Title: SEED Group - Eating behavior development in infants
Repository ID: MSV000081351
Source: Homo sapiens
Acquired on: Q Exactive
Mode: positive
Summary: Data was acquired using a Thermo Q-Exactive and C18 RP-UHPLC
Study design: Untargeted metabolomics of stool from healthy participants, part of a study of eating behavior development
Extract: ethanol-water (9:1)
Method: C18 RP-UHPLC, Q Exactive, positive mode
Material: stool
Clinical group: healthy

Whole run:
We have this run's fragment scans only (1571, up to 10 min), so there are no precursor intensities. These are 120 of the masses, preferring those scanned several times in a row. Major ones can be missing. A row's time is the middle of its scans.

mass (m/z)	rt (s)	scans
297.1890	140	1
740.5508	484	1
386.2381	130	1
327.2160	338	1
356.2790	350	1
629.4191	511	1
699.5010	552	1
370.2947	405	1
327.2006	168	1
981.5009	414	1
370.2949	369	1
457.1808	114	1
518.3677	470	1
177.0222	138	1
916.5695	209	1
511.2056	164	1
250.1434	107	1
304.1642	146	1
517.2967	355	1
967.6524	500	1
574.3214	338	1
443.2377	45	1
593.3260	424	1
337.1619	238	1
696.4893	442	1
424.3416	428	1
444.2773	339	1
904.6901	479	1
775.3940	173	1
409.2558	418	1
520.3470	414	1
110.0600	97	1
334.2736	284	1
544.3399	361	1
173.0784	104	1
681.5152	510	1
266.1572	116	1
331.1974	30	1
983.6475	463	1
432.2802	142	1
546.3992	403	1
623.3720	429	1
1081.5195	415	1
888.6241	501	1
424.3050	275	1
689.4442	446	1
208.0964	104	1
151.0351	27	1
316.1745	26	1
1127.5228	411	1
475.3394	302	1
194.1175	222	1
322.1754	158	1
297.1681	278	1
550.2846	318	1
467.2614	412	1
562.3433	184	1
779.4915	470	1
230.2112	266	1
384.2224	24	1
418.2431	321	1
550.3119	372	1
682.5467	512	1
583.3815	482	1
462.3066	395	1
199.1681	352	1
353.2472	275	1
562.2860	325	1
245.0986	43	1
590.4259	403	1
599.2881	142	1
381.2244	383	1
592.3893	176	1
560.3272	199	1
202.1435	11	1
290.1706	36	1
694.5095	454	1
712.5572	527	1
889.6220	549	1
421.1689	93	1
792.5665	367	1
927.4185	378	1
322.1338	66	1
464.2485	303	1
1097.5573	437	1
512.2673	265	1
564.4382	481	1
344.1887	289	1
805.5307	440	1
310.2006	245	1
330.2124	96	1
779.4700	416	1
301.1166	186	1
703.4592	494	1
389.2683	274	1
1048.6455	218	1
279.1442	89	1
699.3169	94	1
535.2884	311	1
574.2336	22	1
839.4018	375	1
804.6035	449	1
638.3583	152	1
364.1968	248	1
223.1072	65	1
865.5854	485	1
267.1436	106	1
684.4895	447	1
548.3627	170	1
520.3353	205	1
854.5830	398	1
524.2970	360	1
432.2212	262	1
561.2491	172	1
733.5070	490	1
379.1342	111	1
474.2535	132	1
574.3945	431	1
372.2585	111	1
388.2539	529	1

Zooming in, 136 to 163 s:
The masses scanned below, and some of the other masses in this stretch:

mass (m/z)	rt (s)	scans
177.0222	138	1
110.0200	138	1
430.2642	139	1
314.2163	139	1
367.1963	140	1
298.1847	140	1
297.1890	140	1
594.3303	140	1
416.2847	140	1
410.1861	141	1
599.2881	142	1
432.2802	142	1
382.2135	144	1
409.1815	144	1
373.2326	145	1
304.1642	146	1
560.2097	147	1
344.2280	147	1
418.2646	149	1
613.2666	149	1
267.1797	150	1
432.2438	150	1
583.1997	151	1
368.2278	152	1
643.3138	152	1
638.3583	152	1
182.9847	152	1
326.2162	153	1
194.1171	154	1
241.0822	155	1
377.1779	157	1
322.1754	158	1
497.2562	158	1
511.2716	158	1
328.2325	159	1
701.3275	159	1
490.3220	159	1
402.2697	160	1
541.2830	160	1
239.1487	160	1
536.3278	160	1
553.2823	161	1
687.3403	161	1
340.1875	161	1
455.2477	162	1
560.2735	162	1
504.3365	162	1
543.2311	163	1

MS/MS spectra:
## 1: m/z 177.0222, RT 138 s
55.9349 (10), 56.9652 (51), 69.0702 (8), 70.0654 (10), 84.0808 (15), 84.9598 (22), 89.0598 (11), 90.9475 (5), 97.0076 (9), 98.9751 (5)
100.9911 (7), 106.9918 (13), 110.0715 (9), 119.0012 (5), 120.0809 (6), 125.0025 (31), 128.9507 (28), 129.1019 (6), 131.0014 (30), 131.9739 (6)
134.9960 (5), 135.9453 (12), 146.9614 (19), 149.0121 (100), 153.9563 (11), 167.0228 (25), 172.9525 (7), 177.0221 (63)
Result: Reads as calcium adduct ion (CaC8H9O2+).

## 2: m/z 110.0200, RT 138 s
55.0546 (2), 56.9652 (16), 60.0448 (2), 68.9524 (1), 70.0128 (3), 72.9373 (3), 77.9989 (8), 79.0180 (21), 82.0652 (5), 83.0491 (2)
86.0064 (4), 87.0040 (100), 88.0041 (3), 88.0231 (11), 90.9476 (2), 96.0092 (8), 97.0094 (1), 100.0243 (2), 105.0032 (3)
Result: Likely inorganic or metal-containing ion. A better scan would help confirm this.

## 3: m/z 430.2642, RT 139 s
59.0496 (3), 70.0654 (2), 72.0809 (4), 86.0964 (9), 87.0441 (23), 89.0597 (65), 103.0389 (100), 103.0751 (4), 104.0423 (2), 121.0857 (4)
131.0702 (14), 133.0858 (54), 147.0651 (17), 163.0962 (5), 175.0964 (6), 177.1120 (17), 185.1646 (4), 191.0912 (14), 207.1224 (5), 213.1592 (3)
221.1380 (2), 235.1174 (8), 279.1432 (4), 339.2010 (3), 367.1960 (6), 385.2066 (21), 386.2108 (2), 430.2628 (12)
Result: [M+NH4]+ of C18H36O10; best candidate, uncertain: CCOC(=O)COCCOCCOCCOCCOCCOCCOCCO. Likely class: Carboxylic acids and derivatives.
Candidates for C18H36O10 [M+NH4]+, with the chance of each:
  CCOC(=O)COCCOCCOCCOCCOCCOCCOCCO 68%
  COC(=O)CCOCCOCCOCCOCCOCCOCCOCCO 5%
  not listed 27%
Fragment ions:
  430.2628 precursor
  385.2066 C16H33O10+ loss of C2H7N
  367.1960 C16H31O9+
  235.1174 C10H19O6+
  207.1224 C9H19O5+
  191.0912 C8H15O5+
  177.1120 C8H17O4+
  175.0964 C8H15O4+
  163.0962 C7H15O4+
  147.0651 C6H11O4+
  131.0702 C6H11O3+
  103.0389 C4H7O3+
  89.0597 C4H9O2+
  87.0441 C4H7O2+

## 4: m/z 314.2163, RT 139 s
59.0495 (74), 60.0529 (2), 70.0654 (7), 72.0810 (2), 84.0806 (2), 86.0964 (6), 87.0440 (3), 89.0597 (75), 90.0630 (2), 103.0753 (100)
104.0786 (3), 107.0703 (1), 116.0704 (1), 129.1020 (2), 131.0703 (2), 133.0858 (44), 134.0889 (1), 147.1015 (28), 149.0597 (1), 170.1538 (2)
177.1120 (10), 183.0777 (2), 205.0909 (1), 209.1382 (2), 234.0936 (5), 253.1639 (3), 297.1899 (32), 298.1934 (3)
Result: [M+NH4]+ of C13H28O7, probably hexaethylene glycol monomethyl ether, COCCOCCOCCOCCOCCOCCO. Likely class: Organooxygen compounds.
Candidates for C13H28O7 [M+NH4]+, with the chance of each:
  hexaethylene glycol monomethyl ether, COCCOCCOCCOCCOCCOCCO 78%
  not listed 22%
Fragment ions:
  297.1899 C13H29O7+ loss of NH3
  147.1015 C7H15O3+
  103.0753 C5H11O2+
  89.0597 C4H9O2+
  59.0495 C3H7O+

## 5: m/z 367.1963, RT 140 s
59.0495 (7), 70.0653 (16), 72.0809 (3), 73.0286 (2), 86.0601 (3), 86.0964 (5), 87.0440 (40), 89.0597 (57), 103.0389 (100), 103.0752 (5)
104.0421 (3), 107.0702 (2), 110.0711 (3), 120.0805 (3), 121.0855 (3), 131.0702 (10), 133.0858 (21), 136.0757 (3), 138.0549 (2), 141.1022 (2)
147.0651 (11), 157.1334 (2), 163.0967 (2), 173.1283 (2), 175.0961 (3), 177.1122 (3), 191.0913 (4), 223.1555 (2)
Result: Low-mass fragments fit 147.0651 C6H11O4+, 131.0702 C6H11O3+, 103.0752 C5H11O2+, 103.0389 C4H7O3+, 89.0597 C4H9O2+, 87.0440 C4H7O2+, 86.0964 C5H12N+, 70.0653 C4H8N+, 59.0495 C3H7O+. Formula: undetermined. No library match.

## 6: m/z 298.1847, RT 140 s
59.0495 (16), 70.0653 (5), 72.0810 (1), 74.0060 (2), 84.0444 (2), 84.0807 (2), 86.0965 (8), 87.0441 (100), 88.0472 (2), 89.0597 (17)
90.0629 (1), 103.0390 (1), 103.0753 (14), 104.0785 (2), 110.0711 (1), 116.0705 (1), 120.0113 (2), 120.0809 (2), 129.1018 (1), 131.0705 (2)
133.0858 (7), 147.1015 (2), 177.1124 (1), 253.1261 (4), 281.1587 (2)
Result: C12H28NO7+; most likely C12H24O7 as [M+NH4]+. No structure assigned.
Candidates for C12H24O7 [M+NH4]+, with the chance of each:
  COCCOCCOCCOCCOCC(=O)OC 12%
  COCCOCCOCCOCC(=O)OCCOC (in silico) 9%
  not listed 79%
Fragment ions:
  103.0753 C5H11O2+
  89.0597 C4H9O2+
  87.0441 C4H7O2+
  59.0495 C3H7O+

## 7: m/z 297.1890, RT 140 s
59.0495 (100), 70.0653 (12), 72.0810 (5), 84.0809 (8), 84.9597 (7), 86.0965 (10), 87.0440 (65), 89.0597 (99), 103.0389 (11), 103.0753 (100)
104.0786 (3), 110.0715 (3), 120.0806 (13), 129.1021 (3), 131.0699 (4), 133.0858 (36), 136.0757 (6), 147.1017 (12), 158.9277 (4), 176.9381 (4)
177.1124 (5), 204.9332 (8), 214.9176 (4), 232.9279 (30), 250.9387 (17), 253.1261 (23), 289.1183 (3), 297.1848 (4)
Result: Comes out with scan 4, and the two masses fit one molecule, C13H28O7, as [M+NH4]+ there and [M+H]+ here. From this scan alone: Low-mass fragments fit 147.1017 C7H15O3+, 103.0753 C5H11O2+, 89.0597 C4H9O2+, 87.0440 C4H7O2+, 86.0965 C5H12N+, 84.0809 C5H10N+, 72.0810 C4H10N+, 70.0653 C4H8N+, 59.0495 C3H7O+. Formula: undetermined. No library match.

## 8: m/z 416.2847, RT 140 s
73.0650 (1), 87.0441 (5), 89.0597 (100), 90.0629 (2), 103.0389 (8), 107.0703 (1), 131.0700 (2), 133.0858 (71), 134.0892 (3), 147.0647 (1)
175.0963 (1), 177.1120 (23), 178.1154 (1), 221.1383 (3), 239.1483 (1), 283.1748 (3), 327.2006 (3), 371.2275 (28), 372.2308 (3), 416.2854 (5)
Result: C18H42NO9+; most likely C18H38O9 as [M+NH4]+. No structure assigned. Likely class: Organooxygen compounds.
Candidates for C18H38O9 [M+NH4]+, with the chance of each:
  3,6,9,12,15,18,21,24-octaoxahexacosan-1-ol, CCOCCOCCOCCOCCOCCOCCOCCOCCO 41%
  not listed 59%
Fragment ions:
  416.2854 precursor
  371.2275 C16H35O9+ loss of C2H7N
  177.1120 C8H17O4+
  103.0389 C4H7O3+
  89.0597 C4H9O2+
  87.0441 C4H7O2+

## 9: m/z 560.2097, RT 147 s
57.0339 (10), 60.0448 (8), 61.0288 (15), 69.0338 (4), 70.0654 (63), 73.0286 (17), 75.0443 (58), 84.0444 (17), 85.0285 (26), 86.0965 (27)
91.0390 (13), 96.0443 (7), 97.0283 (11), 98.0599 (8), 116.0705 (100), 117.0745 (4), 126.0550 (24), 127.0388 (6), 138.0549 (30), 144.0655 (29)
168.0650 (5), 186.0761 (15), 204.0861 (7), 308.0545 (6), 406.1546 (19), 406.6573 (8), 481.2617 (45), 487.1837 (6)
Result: Low-mass fragments fit 144.0655 C6H10NO3+, 138.0549 C7H8NO2+, 127.0388 C6H7O3+, 126.0550 C6H8NO2+, 116.0705 C5H10NO2+, 98.0599 C5H8NO+, 97.0283 C5H5O2+, 96.0443 C5H6NO+, 91.0390 C3H7O3+, 86.0965 C5H12N+, 85.0285 C4H5O2+, 84.0444 C4H6NO+, 75.0443 C3H7O2+, 73.0286 C3H5O2+, 70.0654 C4H8N+, 61.0288 C2H5O2+, 60.0448 C2H6NO+, 57.0339 C3H5O+. Candidate ion formulas, none certain: C21H39NO14P+ 0.45. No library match.

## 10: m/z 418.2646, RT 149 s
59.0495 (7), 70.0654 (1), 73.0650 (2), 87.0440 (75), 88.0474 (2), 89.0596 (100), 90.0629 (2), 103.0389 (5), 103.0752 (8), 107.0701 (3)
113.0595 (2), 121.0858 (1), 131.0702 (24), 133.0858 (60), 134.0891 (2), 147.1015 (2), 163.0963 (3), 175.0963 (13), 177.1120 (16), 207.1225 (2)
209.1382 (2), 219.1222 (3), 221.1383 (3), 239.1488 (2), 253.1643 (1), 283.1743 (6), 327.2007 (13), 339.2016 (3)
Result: C17H40NO10+; most likely C17H36O10 as [M+NH4]+. No structure assigned.
Fragment ions:
  327.2007 C14H31O8+ loss of C3H9NO2
  283.1743 C12H27O7+
  177.1120 C8H17O4+
  175.0963 C8H15O4+
  131.0702 C6H11O3+
  103.0752 C5H11O2+
  103.0389 C4H7O3+
  89.0596 C4H9O2+
  87.0440 C4H7O2+
  59.0495 C3H7O+

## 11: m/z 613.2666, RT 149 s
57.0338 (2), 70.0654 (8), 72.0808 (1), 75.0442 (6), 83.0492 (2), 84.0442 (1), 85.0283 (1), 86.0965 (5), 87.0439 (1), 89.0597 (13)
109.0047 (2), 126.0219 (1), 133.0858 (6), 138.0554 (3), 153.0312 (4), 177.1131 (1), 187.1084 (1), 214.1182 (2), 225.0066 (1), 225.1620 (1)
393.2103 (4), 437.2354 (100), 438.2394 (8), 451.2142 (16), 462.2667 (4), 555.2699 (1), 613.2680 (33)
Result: C24H46NaO16+; most likely C24H46O16 as [M+Na]+. No structure assigned. Likely class: Organooxygen compounds. This ion alone may not settle the call.
Fragment ions:
  613.2680 precursor
  451.2142 C18H36NaO11+
  437.2354 C18H38NaO10+
  89.0597 C4H9O2+
  75.0442 C3H7O2+

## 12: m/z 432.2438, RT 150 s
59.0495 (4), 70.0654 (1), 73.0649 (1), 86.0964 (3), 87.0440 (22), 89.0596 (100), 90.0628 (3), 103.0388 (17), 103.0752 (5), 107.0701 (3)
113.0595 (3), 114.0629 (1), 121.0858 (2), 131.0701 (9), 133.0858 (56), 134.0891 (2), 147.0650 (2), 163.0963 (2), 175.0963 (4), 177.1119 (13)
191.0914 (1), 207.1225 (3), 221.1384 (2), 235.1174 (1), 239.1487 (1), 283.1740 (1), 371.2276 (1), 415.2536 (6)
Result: Ion formula probably C17H38NO11+.
Candidates for C17H34O11 [M+NH4]+, with the chance of each:
  O=C(O)OCCOCCOCCOCCOCCOCCOCCOCCO 49%
  not listed 51%
Fragment ions:
  177.1119 C8H17O4+
  131.0701 C6H11O3+
  103.0752 C5H11O2+
  103.0388 C4H7O3+
  89.0596 C4H9O2+
  87.0440 C4H7O2+

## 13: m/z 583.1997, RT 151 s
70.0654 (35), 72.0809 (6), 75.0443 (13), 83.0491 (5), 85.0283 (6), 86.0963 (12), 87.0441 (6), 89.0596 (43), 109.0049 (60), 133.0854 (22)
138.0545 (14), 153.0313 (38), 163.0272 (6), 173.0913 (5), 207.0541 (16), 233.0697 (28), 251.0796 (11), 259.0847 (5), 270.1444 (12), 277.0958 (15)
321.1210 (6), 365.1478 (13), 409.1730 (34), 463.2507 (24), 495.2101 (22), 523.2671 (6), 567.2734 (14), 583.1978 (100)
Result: Low-mass fragments fit 173.0913 C7H13N2O3+, 89.0596 C4H9O2+, 87.0441 C4H7O2+, 86.0963 C5H12N+, 85.0283 C4H5O2+, 83.0491 C5H7O+, 75.0443 C3H7O2+, 72.0809 C4H10N+, 70.0654 C4H8N+. Formula: undetermined. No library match.

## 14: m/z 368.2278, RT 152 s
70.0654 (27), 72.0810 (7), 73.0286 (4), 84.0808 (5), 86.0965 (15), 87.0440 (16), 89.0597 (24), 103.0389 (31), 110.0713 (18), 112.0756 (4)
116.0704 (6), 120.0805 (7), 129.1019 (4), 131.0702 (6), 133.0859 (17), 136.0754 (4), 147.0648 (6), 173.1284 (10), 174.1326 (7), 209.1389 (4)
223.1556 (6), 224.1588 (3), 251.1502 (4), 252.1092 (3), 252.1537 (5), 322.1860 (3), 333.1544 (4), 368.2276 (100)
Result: Ion formula probably C16H34NO8+. This ion alone may not settle the call.
Fragment ions:
  368.2276 precursor
  322.1860 C14H28NO7+ loss of C2H6O
  223.1556 C13H21NO2+•
  209.1389 C9H21O5+
  147.0648 C6H11O4+
  136.0754 C8H10NO+
  131.0702 C6H11O3+
  120.0805 C8H10N+
  116.0704 C5H10NO2+
  103.0389 C4H7O3+
  89.0597 C4H9O2+
  87.0440 C4H7O2+
  86.0965 C5H12N+
  84.0808 C5H10N+
  73.0286 C3H5O2+
  72.0810 C4H10N+
  70.0654 C4H8N+

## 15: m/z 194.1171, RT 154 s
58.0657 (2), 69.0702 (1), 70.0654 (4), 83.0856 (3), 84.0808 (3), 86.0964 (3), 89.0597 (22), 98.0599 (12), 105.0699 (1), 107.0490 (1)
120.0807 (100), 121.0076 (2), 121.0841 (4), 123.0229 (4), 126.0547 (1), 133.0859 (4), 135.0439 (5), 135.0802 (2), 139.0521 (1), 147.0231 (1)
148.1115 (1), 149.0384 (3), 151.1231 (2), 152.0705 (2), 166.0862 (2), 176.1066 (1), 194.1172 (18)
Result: [M+H]+ of C11H15NO2, probably Ethyl L-phenylalanate, CCOC(=O)C(N)Cc1ccccc1. Likely class: Carboxylic acids and derivatives.
Candidates for C11H15NO2 [M+H]+, with the chance of each:
  Ethyl L-phenylalanate, CCOC(=O)C(N)Cc1ccccc1 76%
  not listed 24%
Fragment ions:
  194.1172 precursor
  135.0439 C8H7O2+ loss of C3H9N
  120.0807 C8H10N+ phenylalanine immonium
  98.0599 C5H8NO+ loss of C6H8O

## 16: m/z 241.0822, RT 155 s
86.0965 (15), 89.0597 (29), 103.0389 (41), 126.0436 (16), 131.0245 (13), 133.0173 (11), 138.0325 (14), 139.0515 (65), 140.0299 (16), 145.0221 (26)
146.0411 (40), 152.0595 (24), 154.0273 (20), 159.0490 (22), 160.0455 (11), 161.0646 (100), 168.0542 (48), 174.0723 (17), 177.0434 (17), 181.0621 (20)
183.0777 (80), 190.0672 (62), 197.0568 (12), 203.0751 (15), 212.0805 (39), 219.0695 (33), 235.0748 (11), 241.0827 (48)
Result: Neutral losses: C2H4O2 to 181.0621. Low-mass fragments fit 103.0389 C4H7O3+, 89.0597 C4H9O2+. Formula: undetermined. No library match.

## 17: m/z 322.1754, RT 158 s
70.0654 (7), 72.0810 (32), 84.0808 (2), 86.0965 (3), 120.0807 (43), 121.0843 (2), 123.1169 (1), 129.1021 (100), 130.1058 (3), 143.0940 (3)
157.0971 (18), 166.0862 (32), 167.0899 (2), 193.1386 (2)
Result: Tentatively Val-Gly-Phe, CC(C)C(N)C(=O)NCC(=O)NC(Cc1ccccc1)C(=O)O or a related isomer (C16H23N3O4, [M+H]+). Likely class: Polypeptides.
Fragment ions:
  166.0862 C9H12NO2+
  157.0971 C7H13N2O2+
  129.1021 C6H13N2O+
  120.0807 C8H10N+
  72.0810 C4H10N+
  70.0654 C4H8N+

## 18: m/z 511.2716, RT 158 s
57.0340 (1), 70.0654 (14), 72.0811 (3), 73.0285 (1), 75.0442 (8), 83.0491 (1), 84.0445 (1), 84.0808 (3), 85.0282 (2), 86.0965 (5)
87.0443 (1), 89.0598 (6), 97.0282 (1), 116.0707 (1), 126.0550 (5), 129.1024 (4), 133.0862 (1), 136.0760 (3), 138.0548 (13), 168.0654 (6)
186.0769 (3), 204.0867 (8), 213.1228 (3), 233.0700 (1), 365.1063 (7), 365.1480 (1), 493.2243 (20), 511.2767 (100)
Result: Low-mass fragments fit 168.0654 C8H10NO3+, 138.0548 C7H8NO2+, 136.0760 C8H10NO+, 129.1024 C6H13N2O+, 126.0550 C6H8NO2+, 116.0707 C5H10NO2+, 97.0282 C5H5O2+, 89.0598 C4H9O2+, 87.0443 C4H7O2+, 86.0965 C5H12N+, 85.0282 C4H5O2+, 84.0808 C5H10N+, 84.0445 C4H6NO+, 83.0491 C5H7O+, 75.0442 C3H7O2+, 73.0285 C3H5O2+, 72.0811 C4H10N+, 70.0654 C4H8N+, 57.0340 C3H5O+. Formula: undetermined. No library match.

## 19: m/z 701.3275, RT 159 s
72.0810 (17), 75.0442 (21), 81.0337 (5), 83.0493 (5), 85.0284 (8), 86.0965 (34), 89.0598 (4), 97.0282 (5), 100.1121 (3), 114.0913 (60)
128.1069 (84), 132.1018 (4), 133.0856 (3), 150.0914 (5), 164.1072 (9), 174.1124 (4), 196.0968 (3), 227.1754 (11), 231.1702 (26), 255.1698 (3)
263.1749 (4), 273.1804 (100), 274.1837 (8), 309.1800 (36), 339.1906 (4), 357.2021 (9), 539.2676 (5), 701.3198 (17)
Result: Low-mass fragments fit 164.1072 C10H14NO+, 150.0914 C9H12NO+, 128.1069 C7H14NO+, 114.0913 C6H12NO+, 86.0965 C5H12N+, 85.0284 C4H5O2+, 81.0337 C5H5O+, 75.0442 C3H7O2+, 72.0810 C4H10N+. Candidate ion formulas, none certain: C36H49N2O12+ 0.22. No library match.

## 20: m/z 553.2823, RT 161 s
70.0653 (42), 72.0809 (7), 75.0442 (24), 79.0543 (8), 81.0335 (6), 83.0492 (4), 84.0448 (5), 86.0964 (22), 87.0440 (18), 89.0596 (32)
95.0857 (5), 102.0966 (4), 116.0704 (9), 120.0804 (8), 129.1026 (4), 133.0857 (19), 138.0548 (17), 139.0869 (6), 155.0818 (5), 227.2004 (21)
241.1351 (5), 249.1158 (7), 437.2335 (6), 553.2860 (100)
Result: Low-mass fragments fit 155.0818 C7H11N2O2+, 139.0869 C7H11N2O+, 138.0548 C7H8NO2+, 129.1026 C6H13N2O+, 120.0804 C8H10N+, 116.0704 C5H10NO2+, 95.0857 C7H11+, 89.0596 C4H9O2+, 87.0440 C4H7O2+, 86.0964 C5H12N+, 84.0448 C4H6NO+, 83.0492 C5H7O+, 81.0335 C5H5O+, 79.0543 C6H7+, 75.0442 C3H7O2+, 72.0809 C4H10N+, 70.0653 C4H8N+. Formula: undetermined. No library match.

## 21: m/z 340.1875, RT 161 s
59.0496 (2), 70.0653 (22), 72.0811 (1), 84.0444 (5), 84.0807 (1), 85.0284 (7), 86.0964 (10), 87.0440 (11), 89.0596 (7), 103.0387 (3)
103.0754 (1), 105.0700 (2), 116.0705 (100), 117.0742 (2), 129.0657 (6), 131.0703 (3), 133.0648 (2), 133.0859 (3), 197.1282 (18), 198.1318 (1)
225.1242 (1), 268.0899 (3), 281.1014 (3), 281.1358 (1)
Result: Tentatively CCC(C)C(NC(=O)C1CCC(=O)N1)C(=O)N1CCCC1C(=O)O or a related isomer (C16H25N3O5, [M+H]+).
Fragment ions:
  197.1282 C10H17N2O2+
  129.0657 C5H9N2O2+
  116.0705 C5H10NO2+
  89.0596 C4H9O2+
  87.0440 C4H7O2+
  86.0964 C5H12N+
  85.0284 C4H5O2+
  84.0444 C4H6NO+
  70.0653 C4H8N+

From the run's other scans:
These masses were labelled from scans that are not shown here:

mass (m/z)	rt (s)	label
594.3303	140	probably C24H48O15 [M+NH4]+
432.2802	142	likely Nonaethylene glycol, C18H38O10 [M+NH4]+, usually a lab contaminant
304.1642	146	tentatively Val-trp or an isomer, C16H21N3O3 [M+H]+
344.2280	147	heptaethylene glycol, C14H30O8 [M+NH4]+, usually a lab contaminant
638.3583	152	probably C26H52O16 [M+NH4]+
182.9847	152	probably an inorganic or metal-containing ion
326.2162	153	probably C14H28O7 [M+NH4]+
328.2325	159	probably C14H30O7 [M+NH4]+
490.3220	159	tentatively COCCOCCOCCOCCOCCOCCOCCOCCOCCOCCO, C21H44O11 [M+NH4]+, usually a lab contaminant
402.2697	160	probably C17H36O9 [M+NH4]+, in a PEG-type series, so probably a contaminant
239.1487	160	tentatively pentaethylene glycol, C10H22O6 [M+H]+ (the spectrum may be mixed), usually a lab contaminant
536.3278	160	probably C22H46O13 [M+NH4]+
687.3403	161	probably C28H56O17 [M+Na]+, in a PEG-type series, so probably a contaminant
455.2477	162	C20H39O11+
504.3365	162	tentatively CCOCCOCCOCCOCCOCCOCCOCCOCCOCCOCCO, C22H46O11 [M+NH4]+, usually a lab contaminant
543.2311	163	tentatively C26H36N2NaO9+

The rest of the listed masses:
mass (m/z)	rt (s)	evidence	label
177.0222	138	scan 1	probably a calcium adduct ion
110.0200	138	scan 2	probably an inorganic or metal-containing ion
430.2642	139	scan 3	tentatively CCOC(=O)COCCOCCOCCOCCOCCOCCOCCO, C18H36O10 [M+NH4]+, usually a lab contaminant
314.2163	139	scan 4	likely hexaethylene glycol monomethyl ether, C13H28O7 [M+NH4]+, usually a lab contaminant
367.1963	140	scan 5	unassigned
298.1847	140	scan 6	probably C12H24O7 [M+NH4]+
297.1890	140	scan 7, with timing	probably [M+H]+ of the molecule that gives 314.2163 (likely hexaethylene glycol monomethyl ether), usually a lab contaminant
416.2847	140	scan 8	probably C18H38O9 [M+NH4]+
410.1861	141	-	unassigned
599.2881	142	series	probably an ethoxylated polymer, one of a series 44.026 Da apart in neutral mass
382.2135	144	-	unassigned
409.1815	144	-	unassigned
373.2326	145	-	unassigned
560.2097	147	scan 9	unassigned
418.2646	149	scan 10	probably C17H36O10 [M+NH4]+, in a PEG-type series, so probably a contaminant
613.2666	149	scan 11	probably C24H46O16 [M+Na]+
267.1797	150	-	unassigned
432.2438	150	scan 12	tentatively C17H38NO11+
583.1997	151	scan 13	unassigned
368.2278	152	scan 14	tentatively C16H34NO8+
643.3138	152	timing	probably [M+Na]+ of the molecule that gives 638.3583 (C26H52O16)
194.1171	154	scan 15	likely Ethyl L-phenylalanate, C11H15NO2 [M+H]+
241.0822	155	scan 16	unassigned
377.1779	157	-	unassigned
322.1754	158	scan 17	tentatively Val-Gly-Phe or an isomer, C16H23N3O4 [M+H]+
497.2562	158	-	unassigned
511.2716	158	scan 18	unassigned
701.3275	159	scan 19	unassigned
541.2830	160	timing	probably [M+Na]+ of the molecule that gives 536.3278 (C22H46O13)
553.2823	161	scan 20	unassigned
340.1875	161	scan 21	tentatively CCC(C)C(NC(=O)C1CCC(=O)N1)C(=O)N1CCCC1C(=O)O or an isomer, C16H25N3O5 [M+H]+
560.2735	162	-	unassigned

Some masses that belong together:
- At 139 s, 2 masses probably come from one molecule, likely hexaethylene glycol monomethyl ether (C13H28O7), usually a lab contaminant: 314.2163 [M+NH4]+ and 297.1890 [M+H]+.
- At 152 s, 2 masses probably come from one molecule, C26H52O16: 638.3583 [M+NH4]+ and 643.3138 [M+Na]+.
- At 160 s, 2 masses probably come from one molecule, C22H46O13: 536.3278 [M+NH4]+ and 541.2830 [M+Na]+.